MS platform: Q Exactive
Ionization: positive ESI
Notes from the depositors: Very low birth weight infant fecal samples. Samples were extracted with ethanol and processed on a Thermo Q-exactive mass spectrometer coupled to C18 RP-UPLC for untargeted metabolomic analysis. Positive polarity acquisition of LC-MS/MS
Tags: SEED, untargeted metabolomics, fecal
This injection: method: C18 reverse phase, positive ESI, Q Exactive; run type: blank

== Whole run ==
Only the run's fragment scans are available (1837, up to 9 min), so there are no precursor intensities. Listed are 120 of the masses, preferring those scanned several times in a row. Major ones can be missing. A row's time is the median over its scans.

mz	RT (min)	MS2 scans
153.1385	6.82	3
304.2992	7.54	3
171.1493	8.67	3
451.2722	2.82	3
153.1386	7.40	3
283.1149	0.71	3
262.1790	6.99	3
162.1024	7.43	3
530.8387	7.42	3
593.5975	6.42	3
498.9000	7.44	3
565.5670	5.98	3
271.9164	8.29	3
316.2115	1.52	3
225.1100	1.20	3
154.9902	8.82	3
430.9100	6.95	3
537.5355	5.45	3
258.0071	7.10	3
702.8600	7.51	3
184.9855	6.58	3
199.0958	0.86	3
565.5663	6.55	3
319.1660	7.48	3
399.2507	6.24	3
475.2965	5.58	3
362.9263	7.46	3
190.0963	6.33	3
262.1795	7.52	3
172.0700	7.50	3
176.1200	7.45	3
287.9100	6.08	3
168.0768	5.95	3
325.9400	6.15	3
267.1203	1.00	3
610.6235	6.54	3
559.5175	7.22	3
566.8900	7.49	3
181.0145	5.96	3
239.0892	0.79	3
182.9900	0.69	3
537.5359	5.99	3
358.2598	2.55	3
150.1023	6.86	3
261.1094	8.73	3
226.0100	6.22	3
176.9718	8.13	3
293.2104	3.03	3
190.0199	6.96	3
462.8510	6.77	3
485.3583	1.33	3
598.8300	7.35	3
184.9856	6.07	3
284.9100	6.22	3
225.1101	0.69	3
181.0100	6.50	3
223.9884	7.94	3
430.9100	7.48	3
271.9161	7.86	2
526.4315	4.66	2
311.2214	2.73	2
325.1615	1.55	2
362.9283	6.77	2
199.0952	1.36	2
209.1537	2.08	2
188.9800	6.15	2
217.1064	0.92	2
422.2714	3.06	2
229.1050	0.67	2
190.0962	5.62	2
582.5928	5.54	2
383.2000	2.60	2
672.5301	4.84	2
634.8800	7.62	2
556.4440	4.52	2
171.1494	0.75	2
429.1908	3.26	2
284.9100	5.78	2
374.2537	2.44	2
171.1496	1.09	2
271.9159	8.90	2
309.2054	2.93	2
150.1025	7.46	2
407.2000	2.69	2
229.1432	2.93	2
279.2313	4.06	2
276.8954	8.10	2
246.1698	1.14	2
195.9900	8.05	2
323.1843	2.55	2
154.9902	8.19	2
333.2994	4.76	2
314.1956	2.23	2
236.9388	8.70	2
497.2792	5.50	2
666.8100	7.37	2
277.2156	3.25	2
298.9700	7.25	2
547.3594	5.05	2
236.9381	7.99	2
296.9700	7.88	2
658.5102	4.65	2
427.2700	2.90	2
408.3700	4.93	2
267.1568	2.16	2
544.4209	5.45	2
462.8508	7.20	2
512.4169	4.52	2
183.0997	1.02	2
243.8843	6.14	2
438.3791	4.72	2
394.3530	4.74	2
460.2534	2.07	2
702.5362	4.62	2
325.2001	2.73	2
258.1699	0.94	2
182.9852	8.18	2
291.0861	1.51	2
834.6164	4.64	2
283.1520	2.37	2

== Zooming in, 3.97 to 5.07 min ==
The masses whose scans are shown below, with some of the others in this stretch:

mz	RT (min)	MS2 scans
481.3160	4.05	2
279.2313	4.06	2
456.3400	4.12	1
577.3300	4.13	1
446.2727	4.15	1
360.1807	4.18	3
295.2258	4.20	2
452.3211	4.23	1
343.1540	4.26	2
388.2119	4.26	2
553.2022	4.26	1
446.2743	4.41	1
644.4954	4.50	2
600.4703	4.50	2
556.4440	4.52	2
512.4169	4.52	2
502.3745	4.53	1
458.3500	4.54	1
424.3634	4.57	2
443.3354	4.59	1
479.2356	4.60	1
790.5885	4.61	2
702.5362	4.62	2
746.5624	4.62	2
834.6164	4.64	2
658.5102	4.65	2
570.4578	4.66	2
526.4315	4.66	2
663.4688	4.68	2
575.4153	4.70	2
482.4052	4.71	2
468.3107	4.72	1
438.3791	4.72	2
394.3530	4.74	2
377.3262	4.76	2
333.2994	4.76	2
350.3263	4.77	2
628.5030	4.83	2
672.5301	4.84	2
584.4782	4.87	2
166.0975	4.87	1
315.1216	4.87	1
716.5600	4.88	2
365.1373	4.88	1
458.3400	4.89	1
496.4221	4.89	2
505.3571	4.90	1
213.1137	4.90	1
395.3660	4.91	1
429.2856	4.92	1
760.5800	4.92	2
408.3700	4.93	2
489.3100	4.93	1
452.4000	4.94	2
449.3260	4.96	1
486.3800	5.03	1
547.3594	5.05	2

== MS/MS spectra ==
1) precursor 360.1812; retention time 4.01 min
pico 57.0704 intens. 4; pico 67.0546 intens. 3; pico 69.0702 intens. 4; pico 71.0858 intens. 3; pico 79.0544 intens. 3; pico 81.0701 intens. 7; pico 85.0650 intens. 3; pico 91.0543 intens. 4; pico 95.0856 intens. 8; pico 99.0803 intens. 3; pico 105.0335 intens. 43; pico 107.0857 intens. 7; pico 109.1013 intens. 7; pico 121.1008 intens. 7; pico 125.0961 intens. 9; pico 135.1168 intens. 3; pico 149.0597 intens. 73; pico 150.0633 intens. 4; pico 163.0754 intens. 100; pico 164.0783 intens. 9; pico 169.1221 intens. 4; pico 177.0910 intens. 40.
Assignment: Likely formula C20H22O5 ([M+NH4]+, ion C20H26NO5+).
Ranked candidates for C20H22O5 [M+NH4]+:
- O=C(CCc1ccccc1)OCCOCCOC(=O)c1ccccc1 (in silico): 0.17
- Di(propylene glycol) dibenzoate, CC(COCC(C)OC(=O)c1ccccc1)OC(=O)c1ccccc1: 0.06
- none of these: 0.77
Peaks:
- 69.0702 C5H9+
- 81.0701 C6H9+
- 95.0856 C7H11+
- 105.0335 C7H5O+
- 107.0857 C8H11+
- 109.1013 C8H13+
- 121.1008 C9H13+
- 125.0961 C8H13O+
- 149.0597 C9H9O2+
- 163.0754 C10H11O2+
- 177.0910 C11H13O2+

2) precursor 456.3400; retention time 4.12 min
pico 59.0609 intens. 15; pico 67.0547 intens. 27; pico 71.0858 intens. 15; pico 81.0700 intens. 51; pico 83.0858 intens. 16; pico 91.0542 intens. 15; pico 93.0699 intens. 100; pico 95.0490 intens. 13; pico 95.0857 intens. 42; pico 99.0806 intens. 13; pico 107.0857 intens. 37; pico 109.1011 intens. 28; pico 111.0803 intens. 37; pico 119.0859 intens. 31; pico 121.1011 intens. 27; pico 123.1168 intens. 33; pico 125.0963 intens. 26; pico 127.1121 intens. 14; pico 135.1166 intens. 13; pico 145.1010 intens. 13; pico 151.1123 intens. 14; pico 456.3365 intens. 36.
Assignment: By mass alone: 151.1123 C10H15O+, 145.1010 C11H13+, 135.1166 C10H15+, 123.1168 C9H15+, 121.1011 C9H13+, 119.0859 C9H11+, 109.1011 C8H13+, 107.0857 C8H11+, 95.0857 C7H11+, 93.0699 C7H9+, 91.0542 C7H7+, 83.0858 C6H11+, 81.0700 C6H9+, 71.0858 C5H11+, 67.0547 C5H7+, 59.0609 C2H7N2+. Possible markers: 91.0542 (benzyl or tropylium).

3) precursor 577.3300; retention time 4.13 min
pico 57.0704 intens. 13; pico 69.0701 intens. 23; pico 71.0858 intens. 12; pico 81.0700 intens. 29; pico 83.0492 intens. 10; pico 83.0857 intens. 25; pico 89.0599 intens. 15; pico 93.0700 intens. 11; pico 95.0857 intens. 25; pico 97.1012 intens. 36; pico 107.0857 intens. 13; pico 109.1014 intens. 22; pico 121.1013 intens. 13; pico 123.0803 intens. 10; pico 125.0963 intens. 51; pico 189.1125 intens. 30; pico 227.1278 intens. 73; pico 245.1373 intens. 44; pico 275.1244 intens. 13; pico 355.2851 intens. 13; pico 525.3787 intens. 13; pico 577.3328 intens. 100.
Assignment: Candidate ion formulas, none certain: C32H50O7P+ 0.14. By mass alone: 121.1013 C9H13+, 109.1014 C8H13+, 107.0857 C8H11+, 97.1012 C7H13+, 95.0857 C7H11+, 93.0700 C7H9+, 89.0599 C4H9O2+, 83.0857 C6H11+, 81.0700 C6H9+, 71.0858 C5H11+, 69.0701 C5H9+, 57.0704 C4H9+. Possible markers: 89.0599 (polyethylene glycol unit).

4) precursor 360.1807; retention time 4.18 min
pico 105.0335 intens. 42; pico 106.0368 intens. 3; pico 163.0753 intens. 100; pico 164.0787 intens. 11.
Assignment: [M+NH4]+ of C20H22O5; best candidate, uncertain: Di(propylene glycol) dibenzoate, CC(COCC(C)OC(=O)c1ccccc1)OC(=O)c1ccccc1.
Ranked candidates for C20H22O5 [M+NH4]+:
- Di(propylene glycol) dibenzoate, CC(COCC(C)OC(=O)c1ccccc1)OC(=O)c1ccccc1: 0.63
- 2-(2-benzoyloxypropoxy)propyl benzoate, CC(COC(=O)c1ccccc1)OCC(C)OC(=O)c1ccccc1: 0.14
- 2-(1-benzoyloxypropan-2-yloxy)propyl benzoate, CC(COC(=O)c1ccccc1)OC(C)COC(=O)c1ccccc1: 0.06
- 3-(3-benzoyloxypropoxy)propyl benzoate, O=C(OCCCOCCCOC(=O)c1ccccc1)c1ccccc1: 0.04
- none of these: 0.13
Peaks:
- 105.0335 C7H5O+
- 163.0753 C10H11O2+

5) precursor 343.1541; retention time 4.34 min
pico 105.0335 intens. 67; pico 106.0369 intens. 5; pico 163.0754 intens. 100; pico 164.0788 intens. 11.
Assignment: [M+H]+ of C20H22O5; best candidate, uncertain: Di(propylene glycol) dibenzoate, CC(COCC(C)OC(=O)c1ccccc1)OC(=O)c1ccccc1.
Ranked candidates for C20H22O5 [M+H]+:
- Di(propylene glycol) dibenzoate, CC(COCC(C)OC(=O)c1ccccc1)OC(=O)c1ccccc1: 0.61
- 2-(2-benzoyloxypropoxy)propyl benzoate, CC(COC(=O)c1ccccc1)OCC(C)OC(=O)c1ccccc1: 0.11
- 3-(3-benzoyloxypropoxy)propyl benzoate, O=C(OCCCOCCCOC(=O)c1ccccc1)c1ccccc1: 0.10
- 2-(1-benzoyloxypropan-2-yloxy)propyl benzoate, CC(COC(=O)c1ccccc1)OC(C)COC(=O)c1ccccc1: 0.09
- none of these: 0.09
Peaks:
- 105.0335 C7H5O+
- 163.0754 C10H11O2+

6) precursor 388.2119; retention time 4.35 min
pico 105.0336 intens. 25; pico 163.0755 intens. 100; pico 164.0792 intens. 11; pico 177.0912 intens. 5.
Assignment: Ion formula probably C22H30NO5+.
Peaks:
- 105.0336 C7H5O+
- 163.0755 C10H11O2+
- 177.0912 C11H13O2+

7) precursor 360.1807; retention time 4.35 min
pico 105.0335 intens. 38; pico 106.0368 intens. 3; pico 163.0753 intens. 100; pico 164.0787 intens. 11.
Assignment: [M+NH4]+ of C20H22O5; best candidate, uncertain: Di(propylene glycol) dibenzoate, CC(COCC(C)OC(=O)c1ccccc1)OC(=O)c1ccccc1.
Ranked candidates for C20H22O5 [M+NH4]+:
- Di(propylene glycol) dibenzoate, CC(COCC(C)OC(=O)c1ccccc1)OC(=O)c1ccccc1: 0.63
- 2-(2-benzoyloxypropoxy)propyl benzoate, CC(COC(=O)c1ccccc1)OCC(C)OC(=O)c1ccccc1: 0.14
- 2-(1-benzoyloxypropan-2-yloxy)propyl benzoate, CC(COC(=O)c1ccccc1)OC(C)COC(=O)c1ccccc1: 0.06
- 3-(3-benzoyloxypropoxy)propyl benzoate, O=C(OCCCOCCCOC(=O)c1ccccc1)c1ccccc1: 0.04
- none of these: 0.13
Peaks:
- 105.0335 C7H5O+
- 163.0753 C10H11O2+

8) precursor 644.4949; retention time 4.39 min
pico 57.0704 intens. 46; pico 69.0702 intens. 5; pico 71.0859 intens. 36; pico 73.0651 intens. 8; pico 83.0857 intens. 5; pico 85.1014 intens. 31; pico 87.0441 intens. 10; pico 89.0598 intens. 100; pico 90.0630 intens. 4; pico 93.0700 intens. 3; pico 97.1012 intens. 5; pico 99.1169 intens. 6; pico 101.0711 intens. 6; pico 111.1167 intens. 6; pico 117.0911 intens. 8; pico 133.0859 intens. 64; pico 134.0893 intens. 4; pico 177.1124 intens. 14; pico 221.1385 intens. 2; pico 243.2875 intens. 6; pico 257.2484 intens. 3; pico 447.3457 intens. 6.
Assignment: [M+NH4]+ of C32H66O11; a weak lead is CCCCCCCCCCCCOCCOCCOCCOCCOCCOCCOCCOCCOCCOCCO or something close to it.
Peaks:
- 57.0704 C4H9+
- 69.0702 C5H9+
- 71.0859 C5H11+
- 73.0651 C4H9O+
- 83.0857 C6H11+
- 85.1014 C6H13+
- 87.0441 C4H7O2+
- 89.0598 C4H9O2+
- 97.1012 C7H13+
- 99.1169 C7H15+
- 111.1167 C8H15+
- 117.0911 C6H13O2+
- 133.0859 C6H13O3+
- 177.1124 C8H17O4+

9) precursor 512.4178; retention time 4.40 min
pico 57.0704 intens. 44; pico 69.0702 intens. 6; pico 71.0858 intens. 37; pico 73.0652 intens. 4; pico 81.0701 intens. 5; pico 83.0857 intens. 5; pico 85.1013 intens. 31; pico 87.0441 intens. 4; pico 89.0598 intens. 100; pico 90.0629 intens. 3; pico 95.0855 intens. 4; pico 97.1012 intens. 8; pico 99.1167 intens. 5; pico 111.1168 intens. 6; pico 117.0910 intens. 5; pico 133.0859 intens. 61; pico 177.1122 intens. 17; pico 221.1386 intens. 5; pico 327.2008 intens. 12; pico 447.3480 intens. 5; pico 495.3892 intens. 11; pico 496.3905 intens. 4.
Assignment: [M+NH4]+ of C26H54O8; a weak lead is Dodecylheptaglycol, CCCCCCCCCCCCOCCOCCOCCOCCOCCOCCOCCO or something close to it.
Peaks:
- 57.0704 C4H9+
- 69.0702 C5H9+
- 71.0858 C5H11+
- 73.0652 C4H9O+
- 81.0701 C6H9+
- 83.0857 C6H11+
- 85.1013 C6H13+
- 87.0441 C4H7O2+
- 89.0598 C4H9O2+
- 97.1012 C7H13+
- 99.1167 C7H15+
- 111.1168 C8H15+
- 117.0910 C6H13O2+
- 133.0859 C6H13O3+
- 177.1122 C8H17O4+
- 221.1386 C10H21O5+
- 327.2008 C14H31O8+
- 495.3892 C26H55O8+

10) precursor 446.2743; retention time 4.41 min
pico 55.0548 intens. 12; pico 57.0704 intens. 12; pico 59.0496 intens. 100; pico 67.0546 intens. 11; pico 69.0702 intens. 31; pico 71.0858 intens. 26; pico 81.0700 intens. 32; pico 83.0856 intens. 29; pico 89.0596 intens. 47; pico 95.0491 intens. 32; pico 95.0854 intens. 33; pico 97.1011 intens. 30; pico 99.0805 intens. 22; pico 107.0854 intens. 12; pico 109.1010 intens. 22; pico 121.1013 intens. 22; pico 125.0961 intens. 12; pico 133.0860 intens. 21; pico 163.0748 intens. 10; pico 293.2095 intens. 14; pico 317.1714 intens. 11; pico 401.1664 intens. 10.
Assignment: Ion formula probably C22H40NO8+.
Peaks:
- 55.0548 C4H7+
- 57.0704 C4H9+
- 59.0496 C3H7O+
- 67.0546 C5H7+
- 69.0702 C5H9+
- 71.0858 C5H11+
- 81.0700 C6H9+
- 83.0856 C6H11+
- 89.0596 C4H9O2+
- 95.0491 C6H7O+
- 95.0854 C7H11+
- 97.1011 C7H13+
- 99.0805 C6H11O+
- 107.0854 C8H11+
- 109.1010 C8H13+
- 121.1013 C9H13+
- 125.0961 C8H13O+
- 133.0860 C6H13O3+
- 163.0748 C10H11O2+
- 293.2095 C18H29O3+

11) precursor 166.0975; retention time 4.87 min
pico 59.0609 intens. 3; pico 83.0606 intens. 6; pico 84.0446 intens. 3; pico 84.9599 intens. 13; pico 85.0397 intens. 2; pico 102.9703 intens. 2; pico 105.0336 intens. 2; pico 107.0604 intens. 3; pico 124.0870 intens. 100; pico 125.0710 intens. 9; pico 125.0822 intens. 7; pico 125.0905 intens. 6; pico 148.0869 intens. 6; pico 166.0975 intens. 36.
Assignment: Likely formula C8H11N3O ([M+H]+, ion C8H12N3O+).
Ranked candidates for C8H11N3O [M+H]+:
- N-(2,5-dimethylpyrimidin-4-yl)acetamide, CC(=O)Nc1nc(C)ncc1C (in silico): 0.09
- CC(=O)Nc1cnc(C)nc1C (in silico): 0.04
- CC(=O)Nc1nc(C)cnc1C (in silico): 0.04
- none of these: 0.83
Peaks:
- 83.0606 C4H7N2+
- 124.0870 C6H10N3+
- 125.0710 C6H9N2O+
- 148.0869 C8H10N3+
- 166.0975 C8H12N3O+ (precursor)

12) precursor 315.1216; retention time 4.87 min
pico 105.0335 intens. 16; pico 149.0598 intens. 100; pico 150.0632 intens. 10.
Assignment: Likely Diethylene glycol dibenzoate, O=C(OCCOCCOC(=O)c1ccccc1)c1ccccc1 (C18H18O5, [M+H]+).
Ranked candidates for C18H18O5 [M+H]+:
- Diethylene glycol dibenzoate, O=C(OCCOCCOC(=O)c1ccccc1)c1ccccc1: 0.84
- none of these: 0.16
Peaks:
- 105.0335 C7H5O+ benzoyl
- 149.0598 C9H9O2+ (*CCOC(=O)c1ccccc1)

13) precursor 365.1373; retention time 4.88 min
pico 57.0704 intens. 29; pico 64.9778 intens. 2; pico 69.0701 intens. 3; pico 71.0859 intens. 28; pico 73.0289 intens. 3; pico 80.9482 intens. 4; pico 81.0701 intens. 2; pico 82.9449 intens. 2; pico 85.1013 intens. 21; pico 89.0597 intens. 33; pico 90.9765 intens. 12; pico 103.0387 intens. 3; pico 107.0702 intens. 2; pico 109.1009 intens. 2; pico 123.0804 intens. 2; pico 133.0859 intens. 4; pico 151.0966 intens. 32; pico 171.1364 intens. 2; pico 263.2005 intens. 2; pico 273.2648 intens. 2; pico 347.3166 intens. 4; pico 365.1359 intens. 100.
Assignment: [M+Na]+ of C20H22O5; best candidate, uncertain: Di(propylene glycol) dibenzoate, CC(COCC(C)OC(=O)c1ccccc1)OC(=O)c1ccccc1. This ion alone may not settle the call.
Peaks:
- 57.0704 C4H9+
- 69.0701 C5H9+
- 71.0859 C5H11+
- 73.0289 C3H5O2+
- 81.0701 C6H9+
- 85.1013 C6H13+
- 103.0387 C4H7O3+
- 107.0702 C4H11O3+
- 109.1009 C8H13+
- 123.0804 C8H11O+
- 151.0966 C6H15O4+
- 365.1359 C20H22NaO5+ (precursor)

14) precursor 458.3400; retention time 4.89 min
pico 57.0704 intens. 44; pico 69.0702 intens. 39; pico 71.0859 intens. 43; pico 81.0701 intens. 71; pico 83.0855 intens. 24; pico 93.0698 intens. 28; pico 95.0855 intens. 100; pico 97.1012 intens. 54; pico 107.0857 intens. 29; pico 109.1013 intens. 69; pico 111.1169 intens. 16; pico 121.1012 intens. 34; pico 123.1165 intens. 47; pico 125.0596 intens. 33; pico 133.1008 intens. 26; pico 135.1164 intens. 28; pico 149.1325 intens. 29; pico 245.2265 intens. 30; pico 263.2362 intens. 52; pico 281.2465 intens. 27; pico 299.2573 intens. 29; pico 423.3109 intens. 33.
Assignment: Candidate ion formulas, none certain: C25H49NO4P+ 0.50. By mass alone: 149.1325 C11H17+, 135.1164 C10H15+, 133.1008 C10H13+, 123.1165 C9H15+, 121.1012 C9H13+, 111.1169 C8H15+, 109.1013 C8H13+, 107.0857 C8H11+, 97.1012 C7H13+, 95.0855 C7H11+, 93.0698 C7H9+, 83.0855 C6H11+, 81.0701 C6H9+, 71.0859 C5H11+, 69.0702 C5H9+, 57.0704 C4H9+.

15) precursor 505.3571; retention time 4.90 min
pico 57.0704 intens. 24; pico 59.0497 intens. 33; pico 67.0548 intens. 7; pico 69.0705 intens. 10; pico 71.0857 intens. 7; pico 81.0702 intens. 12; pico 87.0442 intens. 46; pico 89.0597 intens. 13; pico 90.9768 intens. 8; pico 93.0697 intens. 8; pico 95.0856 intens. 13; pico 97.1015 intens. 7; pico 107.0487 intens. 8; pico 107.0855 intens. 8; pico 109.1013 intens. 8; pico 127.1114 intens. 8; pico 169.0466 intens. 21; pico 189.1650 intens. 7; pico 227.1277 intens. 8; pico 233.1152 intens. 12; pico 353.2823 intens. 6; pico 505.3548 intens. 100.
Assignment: By mass alone: 109.1013 C8H13+, 107.0855 C8H11+, 97.1015 C7H13+, 95.0856 C7H11+, 93.0697 C7H9+, 89.0597 C4H9O2+, 87.0442 C4H7O2+, 81.0702 C6H9+, 71.0857 C5H11+, 69.0705 C5H9+, 67.0548 C5H7+, 59.0497 C3H7O+, 57.0704 C4H9+. Possible markers: 89.0597 (polyethylene glycol unit).

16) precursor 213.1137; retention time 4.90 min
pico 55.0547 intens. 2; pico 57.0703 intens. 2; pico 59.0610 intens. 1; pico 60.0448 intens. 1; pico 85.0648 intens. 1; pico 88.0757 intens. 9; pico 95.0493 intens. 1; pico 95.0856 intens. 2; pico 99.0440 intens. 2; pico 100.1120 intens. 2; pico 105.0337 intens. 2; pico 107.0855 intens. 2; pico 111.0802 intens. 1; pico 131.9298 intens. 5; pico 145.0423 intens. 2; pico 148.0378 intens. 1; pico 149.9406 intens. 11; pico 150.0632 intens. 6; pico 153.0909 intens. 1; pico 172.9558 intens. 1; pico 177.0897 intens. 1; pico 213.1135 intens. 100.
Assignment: Ion formula probably C11H17O4+. May be an in-source fragment.

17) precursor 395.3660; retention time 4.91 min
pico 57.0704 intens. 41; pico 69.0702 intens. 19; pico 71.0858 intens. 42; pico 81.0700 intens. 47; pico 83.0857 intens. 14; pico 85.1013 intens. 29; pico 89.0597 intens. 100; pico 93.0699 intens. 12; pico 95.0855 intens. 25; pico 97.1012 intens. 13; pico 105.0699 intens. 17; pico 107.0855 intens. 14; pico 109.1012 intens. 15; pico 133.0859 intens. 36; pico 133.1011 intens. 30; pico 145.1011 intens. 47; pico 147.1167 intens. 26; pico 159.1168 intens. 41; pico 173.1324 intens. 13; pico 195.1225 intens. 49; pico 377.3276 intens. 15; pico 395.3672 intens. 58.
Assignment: Ion formula probably C29H47+.
Peaks:
- 57.0704 C4H9+
- 69.0702 C5H9+
- 71.0858 C5H11+
- 81.0700 C6H9+
- 83.0857 C6H11+
- 85.1013 C6H13+
- 93.0699 C7H9+
- 95.0855 C7H11+
- 97.1012 C7H13+
- 105.0699 C8H9+
- 107.0855 C8H11+
- 109.1012 C8H13+
- 133.1011 C10H13+
- 145.1011 C11H13+
- 147.1167 C11H15+
- 159.1168 C12H15+
- 173.1324 C13H17+
- 395.3672 C29H47+ (precursor)

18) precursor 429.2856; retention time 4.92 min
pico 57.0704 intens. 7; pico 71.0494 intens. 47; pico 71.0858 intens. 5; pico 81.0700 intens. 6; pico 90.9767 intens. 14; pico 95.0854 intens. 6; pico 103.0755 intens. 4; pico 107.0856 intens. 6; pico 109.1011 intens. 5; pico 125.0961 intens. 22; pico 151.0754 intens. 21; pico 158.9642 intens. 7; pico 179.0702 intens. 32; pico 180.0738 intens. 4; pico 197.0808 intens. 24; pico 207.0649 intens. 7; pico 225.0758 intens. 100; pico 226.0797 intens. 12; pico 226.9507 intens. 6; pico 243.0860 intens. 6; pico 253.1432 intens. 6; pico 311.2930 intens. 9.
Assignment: Likely formula C23H40O7 ([M+H]+, ion C23H41O7+).
Peaks:
- 57.0704 C4H9+
- 71.0494 C4H7O+
- 71.0858 C5H11+
- 81.0700 C6H9+
- 95.0854 C7H11+
- 103.0755 C5H11O2+
- 107.0856 C8H11+
- 109.1011 C8H13+
- 125.0961 C8H13O+
- 151.0754 C9H11O2+
- 179.0702 C10H11O3+
- 197.0808 C10H13O4+
- 207.0649 C11H11O4+
- 225.0758 C11H13O5+
- 243.0860 C11H15O6+
- 253.1432 C14H21O4+
- 311.2930 C20H39O2+

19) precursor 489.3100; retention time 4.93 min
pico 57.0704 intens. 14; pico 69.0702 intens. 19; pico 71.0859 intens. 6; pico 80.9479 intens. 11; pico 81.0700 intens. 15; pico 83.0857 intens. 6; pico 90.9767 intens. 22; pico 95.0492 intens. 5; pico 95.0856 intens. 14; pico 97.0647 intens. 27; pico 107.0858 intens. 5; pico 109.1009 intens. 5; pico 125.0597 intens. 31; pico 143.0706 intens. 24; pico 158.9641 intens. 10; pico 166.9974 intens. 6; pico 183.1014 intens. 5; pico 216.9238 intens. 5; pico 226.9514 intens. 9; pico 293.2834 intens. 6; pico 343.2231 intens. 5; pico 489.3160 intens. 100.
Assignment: By mass alone: 109.1009 C8H13+, 107.0858 C8H11+, 95.0856 C7H11+, 83.0857 C6H11+, 81.0700 C6H9+, 71.0859 C5H11+, 69.0702 C5H9+, 57.0704 C4H9+.

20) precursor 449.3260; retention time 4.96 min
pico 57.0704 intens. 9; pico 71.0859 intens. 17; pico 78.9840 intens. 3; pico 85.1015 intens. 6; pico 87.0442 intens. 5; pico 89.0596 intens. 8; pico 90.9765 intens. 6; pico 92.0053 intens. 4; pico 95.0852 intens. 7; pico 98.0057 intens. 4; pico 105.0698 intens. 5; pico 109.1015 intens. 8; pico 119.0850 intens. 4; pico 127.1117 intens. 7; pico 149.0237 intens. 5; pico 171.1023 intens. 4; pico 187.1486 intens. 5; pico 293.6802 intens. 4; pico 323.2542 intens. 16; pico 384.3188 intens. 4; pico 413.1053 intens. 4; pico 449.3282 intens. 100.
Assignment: By mass alone: 171.1023 C9H15O3+, 119.0850 C9H11+, 109.1015 C8H13+, 105.0698 C8H9+, 95.0852 C7H11+, 89.0596 C4H9O2+, 87.0442 C4H7O2+, 85.1015 C6H13+, 71.0859 C5H11+, 57.0704 C4H9+. Possible markers: 89.0596 (polyethylene glycol unit).

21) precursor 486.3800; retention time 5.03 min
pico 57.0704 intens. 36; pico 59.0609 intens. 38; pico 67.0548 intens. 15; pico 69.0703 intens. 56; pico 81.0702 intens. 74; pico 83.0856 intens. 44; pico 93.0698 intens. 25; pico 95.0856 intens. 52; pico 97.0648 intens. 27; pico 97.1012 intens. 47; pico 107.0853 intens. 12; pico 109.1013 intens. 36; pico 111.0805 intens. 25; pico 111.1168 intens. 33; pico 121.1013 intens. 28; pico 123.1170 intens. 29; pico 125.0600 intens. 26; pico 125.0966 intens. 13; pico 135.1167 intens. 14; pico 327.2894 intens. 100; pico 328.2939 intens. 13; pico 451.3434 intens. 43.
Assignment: Ion formula probably C27H52NO6+.
Peaks:
- 57.0704 C4H9+
- 67.0548 C5H7+
- 69.0703 C5H9+
- 81.0702 C6H9+
- 83.0856 C6H11+
- 93.0698 C7H9+
- 95.0856 C7H11+
- 97.0648 C6H9O+
- 97.1012 C7H13+
- 107.0853 C8H11+
- 109.1013 C8H13+
- 111.0805 C7H11O+
- 111.1168 C8H15+
- 121.1013 C9H13+
- 123.1170 C9H15+
- 125.0600 C7H9O2+
- 125.0966 C8H13O+
- 135.1167 C10H15+
- 327.2894 C20H39O3+
- 451.3434 C27H47O5+

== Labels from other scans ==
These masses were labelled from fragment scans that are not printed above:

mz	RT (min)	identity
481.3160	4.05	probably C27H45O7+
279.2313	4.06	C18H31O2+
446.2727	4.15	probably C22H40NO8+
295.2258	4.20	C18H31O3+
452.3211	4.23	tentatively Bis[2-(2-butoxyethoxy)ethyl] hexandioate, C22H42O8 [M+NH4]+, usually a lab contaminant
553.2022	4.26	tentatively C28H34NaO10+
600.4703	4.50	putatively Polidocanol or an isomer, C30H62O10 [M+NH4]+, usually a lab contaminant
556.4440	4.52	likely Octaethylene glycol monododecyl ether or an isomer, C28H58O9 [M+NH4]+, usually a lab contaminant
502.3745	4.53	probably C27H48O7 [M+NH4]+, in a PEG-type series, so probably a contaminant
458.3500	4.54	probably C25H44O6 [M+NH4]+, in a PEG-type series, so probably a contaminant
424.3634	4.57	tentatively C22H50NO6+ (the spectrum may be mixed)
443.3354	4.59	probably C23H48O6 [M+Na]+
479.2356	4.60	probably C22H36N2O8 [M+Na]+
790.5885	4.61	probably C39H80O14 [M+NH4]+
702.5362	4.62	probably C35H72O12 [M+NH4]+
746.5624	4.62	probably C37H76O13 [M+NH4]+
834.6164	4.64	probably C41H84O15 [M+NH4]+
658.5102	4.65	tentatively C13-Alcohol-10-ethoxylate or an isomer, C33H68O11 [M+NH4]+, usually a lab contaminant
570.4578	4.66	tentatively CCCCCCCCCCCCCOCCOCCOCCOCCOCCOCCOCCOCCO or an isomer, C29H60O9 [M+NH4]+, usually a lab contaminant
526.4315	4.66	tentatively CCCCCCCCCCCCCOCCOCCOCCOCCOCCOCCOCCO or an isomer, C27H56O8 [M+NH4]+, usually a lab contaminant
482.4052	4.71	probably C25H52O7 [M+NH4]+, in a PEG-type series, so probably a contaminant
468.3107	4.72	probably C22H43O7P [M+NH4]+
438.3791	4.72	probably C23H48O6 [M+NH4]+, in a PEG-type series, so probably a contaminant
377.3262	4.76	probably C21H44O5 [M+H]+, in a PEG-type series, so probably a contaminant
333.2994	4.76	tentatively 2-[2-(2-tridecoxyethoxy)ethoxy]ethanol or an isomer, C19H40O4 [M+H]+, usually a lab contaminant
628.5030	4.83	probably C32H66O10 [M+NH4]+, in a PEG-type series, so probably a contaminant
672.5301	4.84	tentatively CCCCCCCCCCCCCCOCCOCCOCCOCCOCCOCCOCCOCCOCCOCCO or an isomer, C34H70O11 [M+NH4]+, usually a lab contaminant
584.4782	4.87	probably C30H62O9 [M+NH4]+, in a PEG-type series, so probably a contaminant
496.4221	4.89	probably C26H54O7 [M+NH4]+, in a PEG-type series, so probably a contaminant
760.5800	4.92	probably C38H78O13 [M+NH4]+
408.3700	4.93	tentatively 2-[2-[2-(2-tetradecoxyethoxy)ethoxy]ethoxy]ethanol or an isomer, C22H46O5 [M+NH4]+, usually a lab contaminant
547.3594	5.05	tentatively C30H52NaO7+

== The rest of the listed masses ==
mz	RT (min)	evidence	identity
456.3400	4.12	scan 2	no label
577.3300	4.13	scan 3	no label
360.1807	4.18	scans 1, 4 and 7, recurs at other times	tentatively Di(propylene glycol) dibenzoate, C20H22O5 [M+NH4]+, usually a lab contaminant (perhaps background, or a peak's tail)
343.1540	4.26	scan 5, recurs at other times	tentatively Di(propylene glycol) dibenzoate, C20H22O5 [M+H]+, usually a lab contaminant (perhaps background, or a peak's tail)
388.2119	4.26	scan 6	tentatively C22H30NO5+
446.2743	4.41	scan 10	tentatively C22H40NO8+
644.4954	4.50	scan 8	tentatively CCCCCCCCCCCCOCCOCCOCCOCCOCCOCCOCCOCCOCCOCCO or an isomer, C32H66O11 [M+NH4]+, usually a lab contaminant
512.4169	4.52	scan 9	tentatively Dodecylheptaglycol or an isomer, C26H54O8 [M+NH4]+, usually a lab contaminant
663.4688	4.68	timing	probably [M+Na]+ of the molecule that gives 658.5102 (tentatively C13-Alcohol-10-ethoxylate or an isomer), usually a lab contaminant
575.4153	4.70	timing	probably [M+Na]+ of the molecule that gives 570.4578 (tentatively CCCCCCCCCCCCCOCCOCCOCCOCCOCCOCCOCCOCCO or an isomer), usually a lab contaminant
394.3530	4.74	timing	probably [M+NH4]+ of the molecule that gives 377.3262 (C21H44O5), in a PEG-type series, so probably a contaminant
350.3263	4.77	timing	probably [M+NH4]+ of the molecule that gives 333.2994 (tentatively 2-[2-(2-tridecoxyethoxy)ethoxy]ethanol or an isomer), usually a lab contaminant
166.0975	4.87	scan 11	probably C8H11N3O [M+H]+
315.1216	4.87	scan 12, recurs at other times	likely Diethylene glycol dibenzoate, C18H18O5 [M+H]+, usually a lab contaminant (perhaps background, or a peak's tail)
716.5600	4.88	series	probably a PEG-type polymer or detergent, one of a series 44.026 Da apart in neutral mass
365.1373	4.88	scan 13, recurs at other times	tentatively Di(propylene glycol) dibenzoate, C20H22O5 [M+Na]+, usually a lab contaminant (perhaps background, or a peak's tail)
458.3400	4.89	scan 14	no label
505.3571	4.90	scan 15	no label
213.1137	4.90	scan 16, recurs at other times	tentatively C11H17O4+ (perhaps background, or a peak's tail)
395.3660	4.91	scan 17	tentatively C29H47+
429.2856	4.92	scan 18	probably C23H40O7 [M+H]+
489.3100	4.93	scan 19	no label
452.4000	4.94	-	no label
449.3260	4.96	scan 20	no label
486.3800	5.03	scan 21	tentatively C27H52NO6+

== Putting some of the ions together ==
- At 4.65 min, 2 masses probably come from one molecule, tentatively C13-Alcohol-10-ethoxylate or an isomer (C33H68O11), usually a lab contaminant: 658.5102 [M+NH4]+ and 663.4688 [M+Na]+.
- At 4.66 min, 2 masses probably come from one molecule, tentatively CCCCCCCCCCCCCOCCOCCOCCOCCOCCOCCOCCOCCO or an isomer (C29H60O9), usually a lab contaminant: 570.4578 [M+NH4]+ and 575.4153 [M+Na]+.
- At 4.76 min, 2 masses probably come from one molecule, C21H44O5, in a PEG-type series, so probably a contaminant: 377.3262 [M+H]+ and 394.3530 [M+NH4]+.
- At 4.76 min, 2 masses probably come from one molecule, tentatively 2-[2-(2-tridecoxyethoxy)ethoxy]ethanol or an isomer (C19H40O4), usually a lab contaminant: 333.2994 [M+H]+ and 350.3263 [M+NH4]+.